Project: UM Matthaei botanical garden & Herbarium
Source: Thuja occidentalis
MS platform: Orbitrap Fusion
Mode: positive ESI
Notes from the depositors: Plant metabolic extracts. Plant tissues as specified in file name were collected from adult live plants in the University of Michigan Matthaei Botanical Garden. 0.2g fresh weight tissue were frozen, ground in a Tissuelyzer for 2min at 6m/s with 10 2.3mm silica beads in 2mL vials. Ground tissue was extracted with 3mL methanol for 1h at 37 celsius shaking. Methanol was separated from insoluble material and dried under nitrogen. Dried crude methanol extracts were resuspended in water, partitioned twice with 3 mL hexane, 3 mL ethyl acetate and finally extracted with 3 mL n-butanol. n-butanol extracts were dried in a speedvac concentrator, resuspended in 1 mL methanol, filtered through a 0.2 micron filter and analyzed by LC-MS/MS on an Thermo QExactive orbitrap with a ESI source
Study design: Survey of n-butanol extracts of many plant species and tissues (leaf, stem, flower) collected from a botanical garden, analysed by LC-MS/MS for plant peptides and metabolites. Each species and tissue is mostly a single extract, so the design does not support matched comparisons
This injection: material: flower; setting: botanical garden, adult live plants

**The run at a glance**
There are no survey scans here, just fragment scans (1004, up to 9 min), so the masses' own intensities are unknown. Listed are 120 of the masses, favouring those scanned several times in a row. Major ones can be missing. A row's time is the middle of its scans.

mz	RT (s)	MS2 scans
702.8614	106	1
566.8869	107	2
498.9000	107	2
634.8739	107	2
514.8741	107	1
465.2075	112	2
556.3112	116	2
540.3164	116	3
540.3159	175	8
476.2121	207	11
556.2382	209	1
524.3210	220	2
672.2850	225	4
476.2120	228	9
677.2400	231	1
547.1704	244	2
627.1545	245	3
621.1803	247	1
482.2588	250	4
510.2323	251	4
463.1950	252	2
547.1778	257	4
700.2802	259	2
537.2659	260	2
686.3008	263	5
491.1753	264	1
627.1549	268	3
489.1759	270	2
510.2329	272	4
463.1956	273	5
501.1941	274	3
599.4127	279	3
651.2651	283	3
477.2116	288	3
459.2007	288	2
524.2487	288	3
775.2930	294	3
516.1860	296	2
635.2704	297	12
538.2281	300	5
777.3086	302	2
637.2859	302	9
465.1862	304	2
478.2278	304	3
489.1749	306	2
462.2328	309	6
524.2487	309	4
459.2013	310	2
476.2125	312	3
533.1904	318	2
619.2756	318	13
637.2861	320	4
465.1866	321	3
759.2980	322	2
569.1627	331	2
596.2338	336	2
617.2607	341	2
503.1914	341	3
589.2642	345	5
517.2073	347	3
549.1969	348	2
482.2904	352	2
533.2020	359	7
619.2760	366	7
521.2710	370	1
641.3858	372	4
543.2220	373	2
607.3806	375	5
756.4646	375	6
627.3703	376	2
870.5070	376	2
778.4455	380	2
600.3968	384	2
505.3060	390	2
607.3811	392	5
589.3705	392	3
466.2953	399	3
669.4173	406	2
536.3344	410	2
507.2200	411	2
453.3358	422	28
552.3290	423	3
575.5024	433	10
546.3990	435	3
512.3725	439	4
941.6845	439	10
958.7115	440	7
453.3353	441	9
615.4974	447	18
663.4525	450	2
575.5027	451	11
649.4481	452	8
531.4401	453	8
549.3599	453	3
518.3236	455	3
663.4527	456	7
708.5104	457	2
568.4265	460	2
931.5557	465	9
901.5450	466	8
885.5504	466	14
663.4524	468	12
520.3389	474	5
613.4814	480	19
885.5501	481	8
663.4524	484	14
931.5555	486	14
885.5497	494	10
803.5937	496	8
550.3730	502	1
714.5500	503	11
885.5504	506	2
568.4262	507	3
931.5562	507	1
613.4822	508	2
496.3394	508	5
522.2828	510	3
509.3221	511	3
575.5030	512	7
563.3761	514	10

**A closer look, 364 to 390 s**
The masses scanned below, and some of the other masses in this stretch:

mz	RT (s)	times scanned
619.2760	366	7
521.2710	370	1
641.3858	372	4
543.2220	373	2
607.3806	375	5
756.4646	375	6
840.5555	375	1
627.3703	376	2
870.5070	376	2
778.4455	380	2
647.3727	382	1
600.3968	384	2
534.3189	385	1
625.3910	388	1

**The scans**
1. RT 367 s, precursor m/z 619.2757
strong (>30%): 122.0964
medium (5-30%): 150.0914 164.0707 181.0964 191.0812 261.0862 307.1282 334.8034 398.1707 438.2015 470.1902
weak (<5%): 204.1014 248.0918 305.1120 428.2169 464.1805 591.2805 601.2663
Likely formula C33H38N4O8 ([M+H]+, ion C33H39N4O8+). (p = 0.76).
Peak assignments: 601.2663 C33H37N4O7+ | 591.2805 C32H39N4O7+ | 470.1902 C24H28N3O7+ | 464.1805 C25H26N3O6+ | 438.2015 C24H28N3O5+ | 428.2169 C23H30N3O5+ | 398.1707 C21H24N3O5+ | 307.1282 C15H19N2O5+ | 305.1120 C15H17N2O5+ | 261.0862 C13H13N2O4+ | 248.0918 C13H14NO4+ | 204.1014 C12H14NO2+ | 191.0812 C10H11N2O2+ | 181.0964 C9H13N2O2+ | 164.0707 C9H10NO2+ | 150.0914 C9H12NO+ | 122.0964 C8H12N+

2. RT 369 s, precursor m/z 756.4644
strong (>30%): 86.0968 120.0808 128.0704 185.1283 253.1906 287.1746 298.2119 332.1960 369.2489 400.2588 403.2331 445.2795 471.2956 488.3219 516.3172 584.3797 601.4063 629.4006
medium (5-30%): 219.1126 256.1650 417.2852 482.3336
Likely formula C39H61N7O8 ([M+H]+, ion C39H62N7O8+). (p = 0.81).
Peak assignments: 629.4006 C33H53N6O6+ | 601.4063 C32H53N6O5+ | 516.3172 C27H42N5O5+ | 482.3336 C24H44N5O5+ | 400.2588 C23H34N3O3+ | 332.1960 C18H26N3O3+ | 298.2119 C15H28N3O3+ | 287.1746 C17H23N2O2+ | 256.1650 C12H22N3O3+ | 253.1906 C14H25N2O2+ | 219.1126 C12H15N2O2+ | 185.1283 C9H17N2O2+ | 128.0704 C6H10NO2+ | 120.0808 C8H10N+ | 86.0968 C5H12N+

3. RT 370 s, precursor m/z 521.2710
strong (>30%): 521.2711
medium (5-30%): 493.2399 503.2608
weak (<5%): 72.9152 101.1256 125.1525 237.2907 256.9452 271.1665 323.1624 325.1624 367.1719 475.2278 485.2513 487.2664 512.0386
Tentative composition C26H42NaO9+. (p = 0.55).
Peak assignments: 521.2711 C26H42NaO9+ (precursor) | 503.2608 C26H40NaO8+ | 493.2399 C24H38NaO9+ | 475.2278 C24H36NaO8+ | 367.1719 C17H28NaO7+ | 325.1624 C15H26NaO6+ | 271.1665 C16H24NaO2+

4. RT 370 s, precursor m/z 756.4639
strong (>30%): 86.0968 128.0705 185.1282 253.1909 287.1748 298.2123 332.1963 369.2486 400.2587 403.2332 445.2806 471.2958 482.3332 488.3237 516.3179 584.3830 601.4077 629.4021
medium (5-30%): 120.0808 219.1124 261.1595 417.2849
Likely formula C39H61N7O8 ([M+H]+, ion C39H62N7O8+). (p = 0.81).
Peak assignments: 516.3179 C27H42N5O5+ | 482.3332 C24H44N5O5+ | 400.2587 C23H34N3O3+ | 332.1963 C18H26N3O3+ | 298.2123 C15H28N3O3+ | 287.1748 C17H23N2O2+ | 261.1595 C15H21N2O2+ | 253.1909 C14H25N2O2+ | 219.1124 C12H15N2O2+ | 185.1282 C9H17N2O2+ | 128.0705 C6H10NO2+ | 120.0808 C8H10N+ | 86.0968 C5H12N+

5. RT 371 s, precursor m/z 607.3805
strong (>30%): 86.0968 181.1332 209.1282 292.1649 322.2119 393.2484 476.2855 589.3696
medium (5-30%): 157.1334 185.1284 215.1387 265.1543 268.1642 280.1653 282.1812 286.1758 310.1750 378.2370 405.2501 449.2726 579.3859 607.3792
Likely formula C30H50N6O7 ([M+H]+, ion C30H51N6O7+). (p = 0.86). Class: Carboxylic acids and derivatives.
Structure candidates for C30H50N6O7 [M+H]+, most likely first: fusahexin, CC(C)CC1NC(=O)C(C)NC(=O)C(CC(C)C)NC(=O)C(CC(C)C)NC(=O)C2CCC3OC(C)C(NC1=O)C(=O)N32 16% | not listed 84%
Peak assignments: 607.3792 C30H51N6O7+ (precursor) | 589.3696 C30H49N6O6+ | 579.3859 C29H51N6O6+ | 476.2855 C24H38N5O5+ | 449.2726 C18H37N6O7+ | 405.2501 C21H33N4O4+ | 393.2484 C20H33N4O4+ | 322.2119 C17H28N3O3+ | 292.1649 C15H22N3O3+ | 286.1758 C13H24N3O4+ | 282.1812 C14H24N3O3+ | 280.1653 C14H22N3O3+ | 265.1543 C14H21N2O3+ | 215.1387 C10H19N2O3+ | 209.1282 C11H17N2O2+ | 185.1284 C9H17N2O2+ | 181.1332 C10H17N2O+ | 157.1334 C8H17N2O+ | 86.0968 C5H12N+

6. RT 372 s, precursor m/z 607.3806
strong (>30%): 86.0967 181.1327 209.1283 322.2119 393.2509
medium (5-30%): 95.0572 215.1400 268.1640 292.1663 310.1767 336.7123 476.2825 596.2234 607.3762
Tentative composition C30H51N6O7+. (p = 0.68).
Structure candidates for C30H50N6O7 [M+H]+, most likely first: fusahexin, CC(C)CC1NC(=O)C(C)NC(=O)C(CC(C)C)NC(=O)C(CC(C)C)NC(=O)C2CCC3OC(C)C(NC1=O)C(=O)N32 10% | CCC(C)C1NC(=O)C2CC=CN2C(=O)C(C(C)O)NC(=O)C(CC(C)C)NC(=O)C(C)NC(=O)C(CC(C)C)NC1=O (in silico) 7% | not listed 83%
Peak assignments: 607.3762 C30H51N6O7+ (precursor) | 322.2119 C17H28N3O3+ | 310.1767 C15H24N3O4+ | 292.1663 C15H22N3O3+ | 215.1400 C10H19N2O3+ | 209.1283 C11H17N2O2+ | 181.1327 C10H17N2O+ | 86.0967 C5H12N+

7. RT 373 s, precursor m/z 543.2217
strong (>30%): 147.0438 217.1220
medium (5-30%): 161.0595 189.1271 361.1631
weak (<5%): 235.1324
Tentative composition C29H35O10+. (p = 0.58).
Structure candidates for C29H34O10 [M+H]+, most likely first: Cc1cc2c(c(C)c1CCO)C(=O)C(C)C2OC1OC(CO)C(OC(=O)C=Cc2ccc(O)cc2)C(O)C1O 18% | Cc1cc2c(c(C)c1CCO)C(=O)C(C)C2OC1OC(COC(=O)C=Cc2ccc(O)cc2)C(O)C(O)C1O 11% | not listed 71%
Peak assignments: 361.1631 C20H25O6+ | 235.1324 C14H19O3+ | 217.1220 C14H17O2+ | 189.1271 C13H17O+ | 161.0595 C10H9O2+ | 147.0438 C9H7O2+

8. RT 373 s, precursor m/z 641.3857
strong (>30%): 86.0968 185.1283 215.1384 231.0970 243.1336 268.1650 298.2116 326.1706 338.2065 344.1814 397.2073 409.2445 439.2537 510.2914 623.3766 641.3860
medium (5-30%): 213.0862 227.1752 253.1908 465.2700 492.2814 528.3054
Likely formula C30H52N6O9 ([M+H]+, ion C30H53N6O9+). (p = 0.99). Class: Carboxylic acids and derivatives.
Peak assignments: 641.3860 C30H53N6O9+ (precursor) | 623.3766 C30H51N6O8+ | 510.2914 C24H40N5O7+ | 492.2814 C24H38N5O6+ | 465.2700 C23H37N4O6+ | 439.2537 C21H35N4O6+ | 397.2073 C18H29N4O6+ | 344.1814 C15H26N3O6+ | 338.2065 C17H28N3O4+ | 326.1706 C15H24N3O5+ | 298.2116 C15H28N3O3+ | 268.1650 C13H22N3O3+ | 253.1908 C14H25N2O2+ | 243.1336 C11H19N2O4+ | 231.0970 C9H15N2O5+ | 227.1752 C12H23N2O2+ | 215.1384 C10H19N2O3+ | 213.0862 C9H13N2O4+ | 185.1283 C9H17N2O2+ | 86.0968 C5H12N+

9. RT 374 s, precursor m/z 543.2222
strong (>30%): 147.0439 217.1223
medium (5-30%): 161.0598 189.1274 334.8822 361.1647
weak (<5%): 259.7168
Tentative composition C29H35O10+. (p = 0.58).
Structure candidates for C29H34O10 [M+H]+, most likely first: Cc1cc2c(c(C)c1CCO)C(=O)C(C)C2OC1OC(CO)C(OC(=O)C=Cc2ccc(O)cc2)C(O)C1O 18% | Cc1cc2c(c(C)c1CCO)C(=O)C(C)C2OC1OC(COC(=O)C=Cc2ccc(O)cc2)C(O)C(O)C1O 11% | not listed 71%
Peak assignments: 361.1647 C20H25O6+ | 217.1223 C14H17O2+ | 189.1274 C13H17O+ | 161.0598 C10H9O2+ | 147.0439 C9H7O2+

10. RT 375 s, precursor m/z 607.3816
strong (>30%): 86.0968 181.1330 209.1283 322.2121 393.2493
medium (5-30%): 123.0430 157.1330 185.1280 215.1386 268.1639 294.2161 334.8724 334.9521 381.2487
Tentative composition C30H51N6O7+. (p = 0.68).
Structure candidates for C30H50N6O7 [M+H]+, most likely first: fusahexin, CC(C)CC1NC(=O)C(C)NC(=O)C(CC(C)C)NC(=O)C(CC(C)C)NC(=O)C2CCC3OC(C)C(NC1=O)C(=O)N32 10% | CCC(C)C1NC(=O)C2CC=CN2C(=O)C(C(C)O)NC(=O)C(CC(C)C)NC(=O)C(C)NC(=O)C(CC(C)C)NC1=O (in silico) 7% | not listed 83%
Peak assignments: 393.2493 C20H33N4O4+ | 381.2487 C19H33N4O4+ | 322.2121 C17H28N3O3+ | 215.1386 C10H19N2O3+ | 209.1283 C11H17N2O2+ | 185.1280 C9H17N2O2+ | 181.1330 C10H17N2O+ | 157.1330 C8H17N2O+ | 86.0968 C5H12N+

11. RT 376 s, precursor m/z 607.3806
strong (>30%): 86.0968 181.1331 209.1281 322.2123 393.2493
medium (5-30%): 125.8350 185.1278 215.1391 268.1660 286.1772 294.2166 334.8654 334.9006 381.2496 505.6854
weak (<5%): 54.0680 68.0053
Tentative composition C30H51N6O7+. (p = 0.68).
Structure candidates for C30H50N6O7 [M+H]+, most likely first: fusahexin, CC(C)CC1NC(=O)C(C)NC(=O)C(CC(C)C)NC(=O)C(CC(C)C)NC(=O)C2CCC3OC(C)C(NC1=O)C(=O)N32 10% | CCC(C)C1NC(=O)C2CC=CN2C(=O)C(C(C)O)NC(=O)C(CC(C)C)NC(=O)C(C)NC(=O)C(CC(C)C)NC1=O (in silico) 7% | not listed 83%
Peak assignments: 393.2493 C20H33N4O4+ | 381.2496 C19H33N4O4+ | 322.2123 C17H28N3O3+ | 286.1772 C13H24N3O4+ | 268.1660 C13H22N3O3+ | 215.1391 C10H19N2O3+ | 209.1281 C11H17N2O2+ | 185.1278 C9H17N2O2+ | 181.1331 C10H17N2O+ | 86.0968 C5H12N+

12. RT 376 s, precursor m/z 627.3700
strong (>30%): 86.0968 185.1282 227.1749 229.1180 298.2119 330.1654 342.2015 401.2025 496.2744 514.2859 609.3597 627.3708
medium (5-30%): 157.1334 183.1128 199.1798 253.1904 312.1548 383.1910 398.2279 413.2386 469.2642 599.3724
Likely formula C29H50N6O9 ([M+H]+, ion C29H51N6O9+). (p = 0.98).
Peak assignments: 627.3708 C29H51N6O9+ (precursor) | 609.3597 C29H49N6O8+ | 514.2859 C23H40N5O8+ | 496.2744 C23H38N5O7+ | 413.2386 C19H33N4O6+ | 401.2025 C17H29N4O7+ | 398.2279 C19H32N3O6+ | 383.1910 C17H27N4O6+ | 342.2015 C16H28N3O5+ | 330.1654 C14H24N3O6+ | 312.1548 C14H22N3O5+ | 298.2119 C15H28N3O3+ | 253.1904 C14H25N2O2+ | 229.1180 C10H17N2O4+ | 227.1749 C12H23N2O2+ | 199.1798 C11H23N2O+ | 185.1282 C9H17N2O2+ | 183.1128 C9H15N2O2+ | 157.1334 C8H17N2O+ | 86.0968 C5H12N+

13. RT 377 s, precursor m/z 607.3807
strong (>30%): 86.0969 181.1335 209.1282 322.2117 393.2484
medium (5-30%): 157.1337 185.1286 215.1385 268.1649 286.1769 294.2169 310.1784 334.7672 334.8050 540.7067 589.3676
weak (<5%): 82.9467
Tentative composition C30H51N6O7+. (p = 0.68).
Structure candidates for C30H50N6O7 [M+H]+, most likely first: fusahexin, CC(C)CC1NC(=O)C(C)NC(=O)C(CC(C)C)NC(=O)C(CC(C)C)NC(=O)C2CCC3OC(C)C(NC1=O)C(=O)N32 10% | CCC(C)C1NC(=O)C2CC=CN2C(=O)C(C(C)O)NC(=O)C(CC(C)C)NC(=O)C(C)NC(=O)C(CC(C)C)NC1=O (in silico) 7% | not listed 83%
Peak assignments: 393.2484 C20H33N4O4+ | 322.2117 C17H28N3O3+ | 294.2169 C16H28N3O2+ | 286.1769 C13H24N3O4+ | 268.1649 C13H22N3O3+ | 215.1385 C10H19N2O3+ | 209.1282 C11H17N2O2+ | 185.1286 C9H17N2O2+ | 181.1335 C10H17N2O+ | 157.1337 C8H17N2O+ | 86.0969 C5H12N+

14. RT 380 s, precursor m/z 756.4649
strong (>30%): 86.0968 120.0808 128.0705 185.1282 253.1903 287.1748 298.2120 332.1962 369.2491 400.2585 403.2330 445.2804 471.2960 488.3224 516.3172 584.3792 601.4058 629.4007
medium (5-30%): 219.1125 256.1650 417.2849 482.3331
Likely formula C39H61N7O8 ([M+H]+, ion C39H62N7O8+). (p = 0.81).
Peak assignments: 629.4007 C33H53N6O6+ | 601.4058 C32H53N6O5+ | 516.3172 C27H42N5O5+ | 482.3331 C24H44N5O5+ | 400.2585 C23H34N3O3+ | 332.1962 C18H26N3O3+ | 298.2120 C15H28N3O3+ | 287.1748 C17H23N2O2+ | 256.1650 C12H22N3O3+ | 253.1903 C14H25N2O2+ | 219.1125 C12H15N2O2+ | 185.1282 C9H17N2O2+ | 128.0705 C6H10NO2+ | 120.0808 C8H10N+ | 86.0968 C5H12N+

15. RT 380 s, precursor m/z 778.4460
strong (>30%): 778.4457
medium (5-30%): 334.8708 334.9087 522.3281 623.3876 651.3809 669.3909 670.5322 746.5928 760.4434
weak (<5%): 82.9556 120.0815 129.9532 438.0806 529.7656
Tentative composition C39H61N7NaO8+. This ion alone may not settle the call.

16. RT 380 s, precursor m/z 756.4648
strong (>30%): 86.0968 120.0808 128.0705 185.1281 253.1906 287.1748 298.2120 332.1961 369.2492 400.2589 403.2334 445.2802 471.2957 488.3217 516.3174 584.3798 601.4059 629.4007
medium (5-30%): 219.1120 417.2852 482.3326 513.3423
Likely formula C39H61N7O8 ([M+H]+, ion C39H62N7O8+). (p = 0.81).
Peak assignments: 629.4007 C33H53N6O6+ | 601.4059 C32H53N6O5+ | 516.3174 C27H42N5O5+ | 482.3326 C24H44N5O5+ | 400.2589 C23H34N3O3+ | 332.1961 C18H26N3O3+ | 298.2120 C15H28N3O3+ | 287.1748 C17H23N2O2+ | 253.1906 C14H25N2O2+ | 219.1120 C12H15N2O2+ | 185.1281 C9H17N2O2+ | 128.0705 C6H10NO2+ | 120.0808 C8H10N+ | 86.0968 C5H12N+

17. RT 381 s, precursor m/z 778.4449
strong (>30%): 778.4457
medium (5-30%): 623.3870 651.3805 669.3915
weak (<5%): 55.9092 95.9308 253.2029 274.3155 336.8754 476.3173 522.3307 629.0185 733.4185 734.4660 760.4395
Likely formula C39H61N7O8 ([M+Na]+, ion C39H61N7NaO8+). This ion alone may not settle the call. (p = 0.74).
Peak assignments: 778.4457 C39H61N7NaO8+ (precursor) | 760.4395 C39H59N7NaO7+ | 669.3915 C33H54N6NaO7+ | 253.2029 C13H25N4O+

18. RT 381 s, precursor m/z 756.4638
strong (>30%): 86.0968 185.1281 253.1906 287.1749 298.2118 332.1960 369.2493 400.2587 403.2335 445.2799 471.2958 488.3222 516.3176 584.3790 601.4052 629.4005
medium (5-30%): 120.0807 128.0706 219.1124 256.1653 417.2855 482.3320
Likely formula C39H61N7O8 ([M+H]+, ion C39H62N7O8+). (p = 0.81).
Peak assignments: 629.4005 C33H53N6O6+ | 516.3176 C27H42N5O5+ | 400.2587 C23H34N3O3+ | 332.1960 C18H26N3O3+ | 298.2118 C15H28N3O3+ | 287.1749 C17H23N2O2+ | 256.1653 C12H22N3O3+ | 253.1906 C14H25N2O2+ | 219.1124 C12H15N2O2+ | 185.1281 C9H17N2O2+ | 128.0706 C6H10NO2+ | 120.0807 C8H10N+ | 86.0968 C5H12N+

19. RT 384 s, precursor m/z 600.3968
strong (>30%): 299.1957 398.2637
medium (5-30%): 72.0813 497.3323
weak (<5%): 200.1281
Low-mass fragments fit 72.0813 C4H10N+.

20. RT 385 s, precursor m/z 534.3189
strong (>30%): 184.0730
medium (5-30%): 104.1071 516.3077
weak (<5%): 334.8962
[M+H]+ of PC 18:2, C26H48NO8P. (p = 0.91).
Peak assignments: 516.3077 C26H47NO7P+ | 184.0730 C5H15NO4P+ | 104.1071 C5H14NO+

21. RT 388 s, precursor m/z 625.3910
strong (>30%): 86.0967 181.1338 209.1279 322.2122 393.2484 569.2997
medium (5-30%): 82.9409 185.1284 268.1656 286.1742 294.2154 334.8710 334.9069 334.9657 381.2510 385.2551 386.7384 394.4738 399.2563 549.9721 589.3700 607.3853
Tentative composition C30H53N6O8+. (p = 0.65).
Peak assignments: 589.3700 C30H49N6O6+ | 399.2563 C14H35N6O7+ | 322.2122 C17H28N3O3+ | 286.1742 C11H22N6O3+• | 268.1656 C13H22N3O3+ | 209.1279 C11H17N2O2+ | 185.1284 C9H17N2O2+ | 181.1338 C10H17N2O+ | 86.0967 C5H12N+

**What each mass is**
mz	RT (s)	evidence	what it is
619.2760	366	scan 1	probably C33H38N4O8 [M+H]+
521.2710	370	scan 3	tentatively C26H42NaO9+
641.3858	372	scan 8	probably C30H52N6O9 [M+H]+
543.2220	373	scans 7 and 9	tentatively C29H35O10+
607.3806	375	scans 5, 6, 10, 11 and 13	probably C30H50N6O7 [M+H]+
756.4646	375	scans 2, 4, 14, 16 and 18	probably C39H61N7O8 [M+H]+
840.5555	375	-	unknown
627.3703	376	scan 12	probably C29H50N6O9 [M+H]+
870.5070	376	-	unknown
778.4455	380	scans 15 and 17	probably C39H61N7O8 [M+Na]+
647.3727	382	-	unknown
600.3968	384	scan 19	unknown
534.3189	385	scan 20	PC 18:2, C26H48NO8P [M+H]+
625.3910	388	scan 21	tentatively C30H53N6O8+